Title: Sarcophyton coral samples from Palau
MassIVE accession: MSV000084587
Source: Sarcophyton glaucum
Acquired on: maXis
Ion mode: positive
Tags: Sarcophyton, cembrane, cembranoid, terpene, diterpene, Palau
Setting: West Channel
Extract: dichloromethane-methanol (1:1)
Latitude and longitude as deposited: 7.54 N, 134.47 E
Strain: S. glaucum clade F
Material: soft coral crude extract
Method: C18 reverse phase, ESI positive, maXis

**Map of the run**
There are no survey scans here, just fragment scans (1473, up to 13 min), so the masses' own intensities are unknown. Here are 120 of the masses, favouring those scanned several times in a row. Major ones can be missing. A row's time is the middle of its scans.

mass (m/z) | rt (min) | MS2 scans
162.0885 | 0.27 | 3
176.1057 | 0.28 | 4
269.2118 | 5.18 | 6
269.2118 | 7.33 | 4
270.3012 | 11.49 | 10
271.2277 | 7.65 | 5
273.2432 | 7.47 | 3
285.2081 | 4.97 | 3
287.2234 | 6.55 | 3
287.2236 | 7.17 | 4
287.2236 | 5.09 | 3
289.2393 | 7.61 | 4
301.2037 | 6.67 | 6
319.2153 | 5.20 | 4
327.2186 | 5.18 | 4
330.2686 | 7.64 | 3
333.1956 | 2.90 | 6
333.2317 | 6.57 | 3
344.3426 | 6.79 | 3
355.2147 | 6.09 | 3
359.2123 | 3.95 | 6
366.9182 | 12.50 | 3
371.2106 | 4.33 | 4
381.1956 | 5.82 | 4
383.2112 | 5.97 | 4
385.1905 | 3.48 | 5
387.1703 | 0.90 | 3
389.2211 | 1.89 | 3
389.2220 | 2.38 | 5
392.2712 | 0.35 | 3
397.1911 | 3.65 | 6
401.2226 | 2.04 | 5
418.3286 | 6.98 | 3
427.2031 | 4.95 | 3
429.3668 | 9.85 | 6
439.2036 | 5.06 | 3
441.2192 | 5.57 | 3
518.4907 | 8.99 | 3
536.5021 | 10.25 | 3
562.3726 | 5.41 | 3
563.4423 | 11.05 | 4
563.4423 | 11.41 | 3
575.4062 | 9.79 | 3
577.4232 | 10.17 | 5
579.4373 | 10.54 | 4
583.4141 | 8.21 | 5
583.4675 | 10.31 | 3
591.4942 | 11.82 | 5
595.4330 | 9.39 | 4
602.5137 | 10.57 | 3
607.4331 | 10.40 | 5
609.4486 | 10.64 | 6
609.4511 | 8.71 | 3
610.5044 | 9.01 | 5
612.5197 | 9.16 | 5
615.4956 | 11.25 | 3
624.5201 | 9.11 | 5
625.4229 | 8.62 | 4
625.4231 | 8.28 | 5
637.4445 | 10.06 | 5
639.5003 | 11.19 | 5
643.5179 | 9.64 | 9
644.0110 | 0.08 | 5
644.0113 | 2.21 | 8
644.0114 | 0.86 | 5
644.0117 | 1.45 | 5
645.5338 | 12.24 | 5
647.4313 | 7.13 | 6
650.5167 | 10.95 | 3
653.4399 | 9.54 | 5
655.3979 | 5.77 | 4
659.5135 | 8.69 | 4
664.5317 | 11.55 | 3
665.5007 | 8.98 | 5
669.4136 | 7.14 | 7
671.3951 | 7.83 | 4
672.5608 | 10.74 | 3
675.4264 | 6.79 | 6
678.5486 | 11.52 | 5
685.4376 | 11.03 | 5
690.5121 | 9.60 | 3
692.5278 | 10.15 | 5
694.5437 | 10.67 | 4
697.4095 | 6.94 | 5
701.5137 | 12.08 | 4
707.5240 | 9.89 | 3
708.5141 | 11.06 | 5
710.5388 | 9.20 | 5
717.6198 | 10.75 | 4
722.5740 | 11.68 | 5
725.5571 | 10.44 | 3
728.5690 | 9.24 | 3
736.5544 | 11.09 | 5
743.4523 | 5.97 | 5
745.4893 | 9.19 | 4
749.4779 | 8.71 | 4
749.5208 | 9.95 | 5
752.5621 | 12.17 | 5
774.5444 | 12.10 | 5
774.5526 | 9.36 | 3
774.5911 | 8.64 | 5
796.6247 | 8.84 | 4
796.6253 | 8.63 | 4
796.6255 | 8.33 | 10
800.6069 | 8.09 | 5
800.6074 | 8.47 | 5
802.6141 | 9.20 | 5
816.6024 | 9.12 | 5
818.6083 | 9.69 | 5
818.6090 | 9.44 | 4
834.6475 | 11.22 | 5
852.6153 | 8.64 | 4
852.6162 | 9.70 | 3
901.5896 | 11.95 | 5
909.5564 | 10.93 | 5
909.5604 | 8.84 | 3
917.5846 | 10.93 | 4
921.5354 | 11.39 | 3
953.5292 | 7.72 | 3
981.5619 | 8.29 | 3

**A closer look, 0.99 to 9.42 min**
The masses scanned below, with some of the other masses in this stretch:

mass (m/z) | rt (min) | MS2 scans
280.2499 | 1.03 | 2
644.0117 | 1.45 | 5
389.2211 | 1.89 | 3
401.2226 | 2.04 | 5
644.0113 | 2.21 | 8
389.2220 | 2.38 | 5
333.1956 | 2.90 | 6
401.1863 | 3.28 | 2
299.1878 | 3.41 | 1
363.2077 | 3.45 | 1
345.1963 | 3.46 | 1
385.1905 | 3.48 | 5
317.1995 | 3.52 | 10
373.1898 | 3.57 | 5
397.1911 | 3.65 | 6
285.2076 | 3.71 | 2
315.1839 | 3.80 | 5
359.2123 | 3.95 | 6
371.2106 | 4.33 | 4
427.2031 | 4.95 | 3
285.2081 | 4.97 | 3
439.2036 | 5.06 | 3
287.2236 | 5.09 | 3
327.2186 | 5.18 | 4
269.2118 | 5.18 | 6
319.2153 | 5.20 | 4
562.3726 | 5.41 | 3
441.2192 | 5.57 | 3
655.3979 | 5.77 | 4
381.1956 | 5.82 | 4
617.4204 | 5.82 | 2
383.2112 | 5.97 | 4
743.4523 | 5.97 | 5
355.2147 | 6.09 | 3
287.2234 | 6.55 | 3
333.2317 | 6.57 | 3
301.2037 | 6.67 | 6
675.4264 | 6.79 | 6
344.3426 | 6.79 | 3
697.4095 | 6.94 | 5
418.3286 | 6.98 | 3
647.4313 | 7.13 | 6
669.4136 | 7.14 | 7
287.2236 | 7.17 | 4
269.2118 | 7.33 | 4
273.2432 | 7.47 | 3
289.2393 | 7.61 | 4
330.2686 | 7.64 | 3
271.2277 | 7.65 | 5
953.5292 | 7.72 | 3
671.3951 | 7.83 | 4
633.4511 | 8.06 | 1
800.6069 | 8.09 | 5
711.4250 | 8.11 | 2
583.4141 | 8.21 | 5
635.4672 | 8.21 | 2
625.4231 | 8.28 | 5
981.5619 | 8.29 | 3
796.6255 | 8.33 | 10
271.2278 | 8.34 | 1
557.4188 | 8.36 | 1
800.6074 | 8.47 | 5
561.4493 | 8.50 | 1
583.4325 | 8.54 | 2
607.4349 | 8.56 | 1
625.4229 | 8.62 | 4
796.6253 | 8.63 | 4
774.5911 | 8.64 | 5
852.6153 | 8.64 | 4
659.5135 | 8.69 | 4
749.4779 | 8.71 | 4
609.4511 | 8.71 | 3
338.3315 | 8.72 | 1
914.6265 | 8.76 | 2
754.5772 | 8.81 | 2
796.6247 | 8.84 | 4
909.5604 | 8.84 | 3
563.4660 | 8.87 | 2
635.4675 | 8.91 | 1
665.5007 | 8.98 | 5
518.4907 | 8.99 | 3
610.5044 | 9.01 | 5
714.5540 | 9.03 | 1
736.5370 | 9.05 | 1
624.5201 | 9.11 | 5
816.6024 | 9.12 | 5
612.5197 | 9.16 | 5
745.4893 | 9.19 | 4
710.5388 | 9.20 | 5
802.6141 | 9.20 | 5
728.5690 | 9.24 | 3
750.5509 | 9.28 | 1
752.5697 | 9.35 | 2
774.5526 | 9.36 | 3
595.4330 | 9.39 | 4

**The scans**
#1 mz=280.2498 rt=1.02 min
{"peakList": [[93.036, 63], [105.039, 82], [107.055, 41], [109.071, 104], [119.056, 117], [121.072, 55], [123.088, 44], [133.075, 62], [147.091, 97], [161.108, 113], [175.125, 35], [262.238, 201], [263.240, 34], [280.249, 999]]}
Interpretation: Mass differences fit H2O to 262.238.

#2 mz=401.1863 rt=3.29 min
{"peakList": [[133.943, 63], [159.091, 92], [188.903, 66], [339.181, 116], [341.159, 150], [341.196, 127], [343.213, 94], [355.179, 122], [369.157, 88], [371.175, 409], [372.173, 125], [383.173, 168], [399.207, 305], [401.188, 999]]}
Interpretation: Mass differences fit CH2O to 371.175.

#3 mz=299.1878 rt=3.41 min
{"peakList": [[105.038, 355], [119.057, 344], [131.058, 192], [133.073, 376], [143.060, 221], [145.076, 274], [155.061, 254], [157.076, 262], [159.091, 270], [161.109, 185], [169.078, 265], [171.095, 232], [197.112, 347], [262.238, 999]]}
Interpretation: Small ions: 157.076 C10H9N2+, 145.076 C9H9N2+, 143.060 C9H7N2+.

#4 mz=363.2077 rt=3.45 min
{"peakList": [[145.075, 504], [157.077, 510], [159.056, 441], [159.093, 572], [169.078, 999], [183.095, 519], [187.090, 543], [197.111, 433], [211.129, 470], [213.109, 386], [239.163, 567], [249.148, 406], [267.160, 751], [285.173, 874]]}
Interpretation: Small ions: 145.075 C9H9N2+.

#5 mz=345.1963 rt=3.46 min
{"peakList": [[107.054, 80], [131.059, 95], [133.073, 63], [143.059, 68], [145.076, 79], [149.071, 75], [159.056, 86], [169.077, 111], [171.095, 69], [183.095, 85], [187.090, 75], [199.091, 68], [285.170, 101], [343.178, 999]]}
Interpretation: Small ions: 169.077 C11H9N2+, 145.076 C9H9N2+.

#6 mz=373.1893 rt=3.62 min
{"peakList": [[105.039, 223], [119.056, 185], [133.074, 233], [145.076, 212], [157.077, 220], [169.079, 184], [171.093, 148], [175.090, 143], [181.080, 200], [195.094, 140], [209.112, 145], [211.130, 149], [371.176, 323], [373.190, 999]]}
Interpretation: Small ions: 145.076 C9H9N2+.

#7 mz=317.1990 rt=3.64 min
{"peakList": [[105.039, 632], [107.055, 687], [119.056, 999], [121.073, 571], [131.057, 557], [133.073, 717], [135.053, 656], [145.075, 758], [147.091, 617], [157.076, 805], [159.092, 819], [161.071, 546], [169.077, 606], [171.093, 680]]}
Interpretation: Small ions: 159.092 C10H11N2+, 157.076 C10H9N2+.

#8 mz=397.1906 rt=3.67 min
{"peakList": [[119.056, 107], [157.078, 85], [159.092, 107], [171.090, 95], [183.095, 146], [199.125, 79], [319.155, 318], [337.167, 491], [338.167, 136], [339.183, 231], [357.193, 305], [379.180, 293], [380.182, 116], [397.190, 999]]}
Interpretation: Mass differences fit H2O to 379.180. Small ions: 159.092 C10H11N2+.

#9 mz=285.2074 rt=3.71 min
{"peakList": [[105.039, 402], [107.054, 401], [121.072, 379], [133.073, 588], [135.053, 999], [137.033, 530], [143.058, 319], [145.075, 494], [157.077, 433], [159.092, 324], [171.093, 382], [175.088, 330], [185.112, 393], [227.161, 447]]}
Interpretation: Small ions: 157.077 C10H9N2+.

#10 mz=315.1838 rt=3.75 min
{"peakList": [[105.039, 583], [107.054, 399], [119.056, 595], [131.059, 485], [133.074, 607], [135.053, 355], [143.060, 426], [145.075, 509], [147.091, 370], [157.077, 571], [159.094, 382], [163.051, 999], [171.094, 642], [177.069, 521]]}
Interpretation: Small ions: 143.060 C9H7N2+.

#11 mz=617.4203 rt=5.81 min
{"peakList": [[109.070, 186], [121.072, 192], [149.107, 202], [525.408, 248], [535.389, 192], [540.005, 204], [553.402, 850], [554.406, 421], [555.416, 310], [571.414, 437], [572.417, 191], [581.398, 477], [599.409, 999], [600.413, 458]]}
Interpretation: Mass differences fit H2O to 599.409, 2 H2O to 581.398, CH2O2 to 571.414, CH2O2 + H2O to 553.402. Small ions: 149.107 C9H13N2+.

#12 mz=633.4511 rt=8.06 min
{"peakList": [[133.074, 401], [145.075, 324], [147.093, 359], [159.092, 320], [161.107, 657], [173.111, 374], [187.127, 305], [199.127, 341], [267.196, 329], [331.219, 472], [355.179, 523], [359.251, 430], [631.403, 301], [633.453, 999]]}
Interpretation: Small ions: 161.107 C10H13N2+.

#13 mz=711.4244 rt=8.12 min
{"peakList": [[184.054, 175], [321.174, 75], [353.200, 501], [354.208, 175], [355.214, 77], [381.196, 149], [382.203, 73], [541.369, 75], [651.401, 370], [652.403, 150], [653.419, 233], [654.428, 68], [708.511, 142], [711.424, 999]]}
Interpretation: Mass differences fit C2H4O2 to 651.401.

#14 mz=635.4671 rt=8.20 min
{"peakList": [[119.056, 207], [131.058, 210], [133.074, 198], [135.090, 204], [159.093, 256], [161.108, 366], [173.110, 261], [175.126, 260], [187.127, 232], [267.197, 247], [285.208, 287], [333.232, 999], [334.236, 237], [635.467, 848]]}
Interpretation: Not annotated.

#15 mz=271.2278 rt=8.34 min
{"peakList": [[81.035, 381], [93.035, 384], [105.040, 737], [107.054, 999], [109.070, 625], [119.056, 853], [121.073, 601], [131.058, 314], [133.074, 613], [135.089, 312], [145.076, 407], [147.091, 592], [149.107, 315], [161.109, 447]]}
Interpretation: No confident match or formula.

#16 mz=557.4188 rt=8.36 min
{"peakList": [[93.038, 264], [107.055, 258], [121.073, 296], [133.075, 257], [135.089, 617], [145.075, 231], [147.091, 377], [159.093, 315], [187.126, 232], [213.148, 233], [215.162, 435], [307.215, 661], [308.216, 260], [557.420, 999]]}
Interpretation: Not annotated.

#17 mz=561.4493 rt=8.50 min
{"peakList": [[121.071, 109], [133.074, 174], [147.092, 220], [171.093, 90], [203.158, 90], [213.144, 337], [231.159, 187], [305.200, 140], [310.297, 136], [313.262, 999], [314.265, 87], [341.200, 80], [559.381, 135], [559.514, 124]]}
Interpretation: Small ions: 147.092 C9H11N2+.

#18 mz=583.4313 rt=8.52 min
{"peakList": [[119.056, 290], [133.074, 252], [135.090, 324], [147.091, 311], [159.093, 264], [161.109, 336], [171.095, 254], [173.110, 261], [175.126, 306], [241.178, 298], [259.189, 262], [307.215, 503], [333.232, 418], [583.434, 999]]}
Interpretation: Small ions: 147.091 C9H11N2+.

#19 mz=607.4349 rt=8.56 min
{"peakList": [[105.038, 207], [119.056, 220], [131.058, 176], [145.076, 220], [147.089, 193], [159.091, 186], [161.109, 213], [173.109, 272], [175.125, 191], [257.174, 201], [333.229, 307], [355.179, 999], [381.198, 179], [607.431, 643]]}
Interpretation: Small ions: 159.091 C10H11N2+, 145.076 C9H9N2+.

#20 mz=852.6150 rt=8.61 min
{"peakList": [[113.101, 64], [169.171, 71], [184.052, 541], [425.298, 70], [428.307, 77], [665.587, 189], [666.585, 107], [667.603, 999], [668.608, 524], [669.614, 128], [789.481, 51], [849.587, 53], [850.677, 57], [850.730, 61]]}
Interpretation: Ion formula probably C48H87NO9P+.
Assigned peaks:
m/z 667.603 C45H79O3+
m/z 665.587 C45H77O3+

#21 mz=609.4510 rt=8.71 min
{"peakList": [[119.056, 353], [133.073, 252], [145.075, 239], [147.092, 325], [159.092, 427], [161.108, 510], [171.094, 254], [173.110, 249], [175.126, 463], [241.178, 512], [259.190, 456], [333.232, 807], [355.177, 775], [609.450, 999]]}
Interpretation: Small ions: 147.092 C9H11N2+.

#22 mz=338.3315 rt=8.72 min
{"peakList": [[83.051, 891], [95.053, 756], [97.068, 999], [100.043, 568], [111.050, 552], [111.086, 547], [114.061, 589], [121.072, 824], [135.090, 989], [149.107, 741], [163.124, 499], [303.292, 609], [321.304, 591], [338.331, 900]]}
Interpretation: Mass differences fit NH3 to 321.304.

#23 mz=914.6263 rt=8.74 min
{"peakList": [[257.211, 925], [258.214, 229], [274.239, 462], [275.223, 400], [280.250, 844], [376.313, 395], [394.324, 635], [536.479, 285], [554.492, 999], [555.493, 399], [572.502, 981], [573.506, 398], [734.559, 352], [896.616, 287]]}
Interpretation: Mass differences fit H2O to 896.616, C6H12O6 to 734.559.

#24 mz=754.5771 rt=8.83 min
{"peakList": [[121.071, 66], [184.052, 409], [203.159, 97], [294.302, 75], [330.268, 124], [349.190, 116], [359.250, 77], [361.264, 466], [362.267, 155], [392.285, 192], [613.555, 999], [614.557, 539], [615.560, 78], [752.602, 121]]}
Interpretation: Ion formula probably C43H81NO7P+.
Assigned peaks:
m/z 613.555 C41H73O3+

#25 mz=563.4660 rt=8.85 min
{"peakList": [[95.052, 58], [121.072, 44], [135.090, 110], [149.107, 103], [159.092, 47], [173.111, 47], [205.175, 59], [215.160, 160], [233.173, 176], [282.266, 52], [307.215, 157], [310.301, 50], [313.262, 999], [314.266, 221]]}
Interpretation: Ranked ion formulas (unconfirmed): C30H63N2O7+, score 0.22. Small ions: 149.107 C9H13N2+.

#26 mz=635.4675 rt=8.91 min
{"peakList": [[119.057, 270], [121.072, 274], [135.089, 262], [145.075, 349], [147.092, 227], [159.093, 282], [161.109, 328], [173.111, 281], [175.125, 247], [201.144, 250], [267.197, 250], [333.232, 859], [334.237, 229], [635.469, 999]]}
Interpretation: No confident match or formula.

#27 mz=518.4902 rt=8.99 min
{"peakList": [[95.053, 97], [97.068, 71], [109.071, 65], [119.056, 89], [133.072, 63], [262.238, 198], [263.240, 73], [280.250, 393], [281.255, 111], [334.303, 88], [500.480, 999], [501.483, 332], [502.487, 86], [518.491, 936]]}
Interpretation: Mass differences fit H2O to 500.480.

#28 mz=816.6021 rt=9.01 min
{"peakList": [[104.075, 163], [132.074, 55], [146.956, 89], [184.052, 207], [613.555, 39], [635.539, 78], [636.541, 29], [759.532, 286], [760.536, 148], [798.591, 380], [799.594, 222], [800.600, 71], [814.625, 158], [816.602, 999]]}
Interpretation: Mass differences fit H2O to 798.591, C4H8 to 760.536.

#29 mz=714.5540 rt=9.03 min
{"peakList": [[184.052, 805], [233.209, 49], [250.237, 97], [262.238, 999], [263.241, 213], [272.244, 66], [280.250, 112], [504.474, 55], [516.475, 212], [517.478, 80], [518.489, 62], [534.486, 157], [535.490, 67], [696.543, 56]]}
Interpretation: Likely the lipid HexCer 34:2;O3 (C40H75NO9, [M+H]+).
Assigned peaks:
m/z 696.543 C40H74NO8+ loss of H2O
m/z 534.486 C34H64NO3+
m/z 262.238 C14H32NO3+
m/z 184.052 C12H8O2+•

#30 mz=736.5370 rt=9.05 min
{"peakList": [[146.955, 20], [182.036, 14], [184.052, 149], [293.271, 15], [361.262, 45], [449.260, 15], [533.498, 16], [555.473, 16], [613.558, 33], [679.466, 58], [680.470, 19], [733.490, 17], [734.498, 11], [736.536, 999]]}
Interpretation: Comes out with scan 29, and the two masses fit one molecule, C40H75NO9, as [M+H]+ there and [M+Na]+ here. A weak lead: HexCer 34:2;O3, C40H75NO9, [M+Na]+. Another ion of the same compound would help confirm this.
Assigned peaks:
m/z 736.536 C40H75NNaO9+ (precursor)
m/z 361.262 C22H35NO3+•
m/z 184.052 C12H8O2+•

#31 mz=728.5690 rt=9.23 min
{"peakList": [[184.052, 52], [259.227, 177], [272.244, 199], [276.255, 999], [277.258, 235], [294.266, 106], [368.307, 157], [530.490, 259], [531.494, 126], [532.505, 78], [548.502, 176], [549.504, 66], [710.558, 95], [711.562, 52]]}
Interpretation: Ion formula probably C41H78NO9+. A better scan would help confirm this.

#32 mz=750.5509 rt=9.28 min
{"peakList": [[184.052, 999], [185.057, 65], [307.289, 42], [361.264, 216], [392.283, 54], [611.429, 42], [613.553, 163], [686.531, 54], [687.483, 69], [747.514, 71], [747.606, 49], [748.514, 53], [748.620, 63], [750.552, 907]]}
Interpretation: Likely the lipid HexCer 35:2;O3 (C41H77NO9, [M+Na]+). Another ion of the same compound would help confirm this.
Assigned peaks:
m/z 750.552 C41H77NNaO9+ (precursor)
m/z 613.553 C39H74NaO3+
m/z 184.052 C12H8O2+•

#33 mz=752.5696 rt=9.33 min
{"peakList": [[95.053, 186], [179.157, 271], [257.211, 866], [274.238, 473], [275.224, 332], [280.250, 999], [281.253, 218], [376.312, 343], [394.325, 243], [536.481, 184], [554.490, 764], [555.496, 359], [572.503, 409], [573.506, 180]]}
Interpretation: Ion formula probably C43H78NO9+. Another ion of the same compound would help confirm this.

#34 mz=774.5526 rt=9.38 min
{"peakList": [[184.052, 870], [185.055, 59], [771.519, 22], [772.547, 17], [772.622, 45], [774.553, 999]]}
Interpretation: Likely the lipid HexCer 37:4;O3 (C43H77NO9, [M+Na]+). A better scan would help confirm this.
Assigned peaks:
m/z 774.553 C43H77NNaO9+ (precursor)
m/z 184.052 C12H8O2+•

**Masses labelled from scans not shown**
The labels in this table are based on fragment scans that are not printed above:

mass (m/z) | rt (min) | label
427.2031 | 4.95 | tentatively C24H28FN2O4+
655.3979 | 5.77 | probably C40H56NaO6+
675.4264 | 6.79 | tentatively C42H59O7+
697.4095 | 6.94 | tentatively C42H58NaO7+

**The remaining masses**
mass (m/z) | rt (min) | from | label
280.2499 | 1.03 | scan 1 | no label
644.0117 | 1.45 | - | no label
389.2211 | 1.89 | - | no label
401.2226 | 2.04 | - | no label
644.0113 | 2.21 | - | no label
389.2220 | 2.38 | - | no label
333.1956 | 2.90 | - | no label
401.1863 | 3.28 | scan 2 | no label
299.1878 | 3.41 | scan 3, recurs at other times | no label (perhaps background, or a peak's tail)
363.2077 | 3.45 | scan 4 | no label
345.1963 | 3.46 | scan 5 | no label
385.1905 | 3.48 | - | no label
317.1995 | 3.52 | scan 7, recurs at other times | no label (perhaps background, or a peak's tail)
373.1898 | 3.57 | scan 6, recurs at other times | no label (perhaps background, or a peak's tail)
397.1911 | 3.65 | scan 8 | no label
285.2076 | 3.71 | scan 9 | no label
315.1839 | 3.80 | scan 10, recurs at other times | no label (perhaps background, or a peak's tail)
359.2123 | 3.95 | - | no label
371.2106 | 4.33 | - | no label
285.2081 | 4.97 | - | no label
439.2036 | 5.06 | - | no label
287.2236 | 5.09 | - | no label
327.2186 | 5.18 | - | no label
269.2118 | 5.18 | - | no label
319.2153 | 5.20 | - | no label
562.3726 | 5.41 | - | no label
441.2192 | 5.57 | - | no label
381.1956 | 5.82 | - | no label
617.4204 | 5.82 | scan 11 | no label
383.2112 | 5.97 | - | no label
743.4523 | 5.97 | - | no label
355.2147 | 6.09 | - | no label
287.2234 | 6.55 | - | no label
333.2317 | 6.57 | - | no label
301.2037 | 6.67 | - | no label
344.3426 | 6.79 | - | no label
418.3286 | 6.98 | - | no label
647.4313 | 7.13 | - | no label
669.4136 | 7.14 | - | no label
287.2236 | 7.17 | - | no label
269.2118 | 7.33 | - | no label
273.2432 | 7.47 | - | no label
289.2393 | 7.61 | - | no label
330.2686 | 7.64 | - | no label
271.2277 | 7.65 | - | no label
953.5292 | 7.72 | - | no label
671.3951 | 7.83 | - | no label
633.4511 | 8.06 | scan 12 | no label
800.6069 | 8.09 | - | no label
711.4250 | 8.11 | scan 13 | no label
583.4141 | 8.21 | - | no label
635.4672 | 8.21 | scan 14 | no label
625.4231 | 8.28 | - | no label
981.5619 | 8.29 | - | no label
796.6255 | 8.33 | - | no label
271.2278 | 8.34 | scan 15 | no label
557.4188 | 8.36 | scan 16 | no label
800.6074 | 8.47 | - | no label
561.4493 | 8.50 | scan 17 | no label
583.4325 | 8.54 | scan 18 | no label
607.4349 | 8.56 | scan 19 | no label
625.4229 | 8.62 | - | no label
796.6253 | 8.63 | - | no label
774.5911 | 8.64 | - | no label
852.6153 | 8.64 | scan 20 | tentatively C48H87NO9P+
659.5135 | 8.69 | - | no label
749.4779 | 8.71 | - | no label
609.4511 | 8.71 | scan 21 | no label
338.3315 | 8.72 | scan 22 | no label
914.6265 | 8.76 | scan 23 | no label
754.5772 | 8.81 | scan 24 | tentatively C43H81NO7P+
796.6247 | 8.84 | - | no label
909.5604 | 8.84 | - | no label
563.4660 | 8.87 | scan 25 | no label
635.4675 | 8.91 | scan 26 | no label
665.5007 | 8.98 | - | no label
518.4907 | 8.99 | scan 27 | no label
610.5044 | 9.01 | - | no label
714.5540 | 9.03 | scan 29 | likely HexCer 34:2;O3, C40H75NO9 [M+H]+
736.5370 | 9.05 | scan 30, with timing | probably [M+Na]+ of the molecule that gives 714.5540 (likely HexCer 34:2;O3)
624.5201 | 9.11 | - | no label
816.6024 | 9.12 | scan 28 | no label
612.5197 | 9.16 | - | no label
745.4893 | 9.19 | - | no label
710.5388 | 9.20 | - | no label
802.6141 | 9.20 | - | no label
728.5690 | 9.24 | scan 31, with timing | probably [M+H]+ of the molecule that gives 750.5509 (likely HexCer 35:2;O3)
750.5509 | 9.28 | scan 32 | likely HexCer 35:2;O3, C41H77NO9 [M+Na]+
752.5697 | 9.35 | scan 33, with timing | probably [M+H]+ of the molecule that gives 774.5526 (likely HexCer 37:4;O3)
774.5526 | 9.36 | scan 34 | likely HexCer 37:4;O3, C43H77NO9 [M+Na]+
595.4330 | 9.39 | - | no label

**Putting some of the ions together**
- At 9.03 min, 2 masses probably come from one molecule, likely HexCer 34:2;O3 (C40H75NO9): 714.5540 [M+H]+ and 736.5370 [M+Na]+.
- At 9.28 min, 2 masses probably come from one molecule, likely HexCer 35:2;O3 (C41H77NO9): 750.5509 [M+Na]+ and 728.5690 [M+H]+.
- At 9.36 min, 2 masses probably come from one molecule, likely HexCer 37:4;O3 (C43H77NO9): 774.5526 [M+Na]+ and 752.5697 [M+H]+.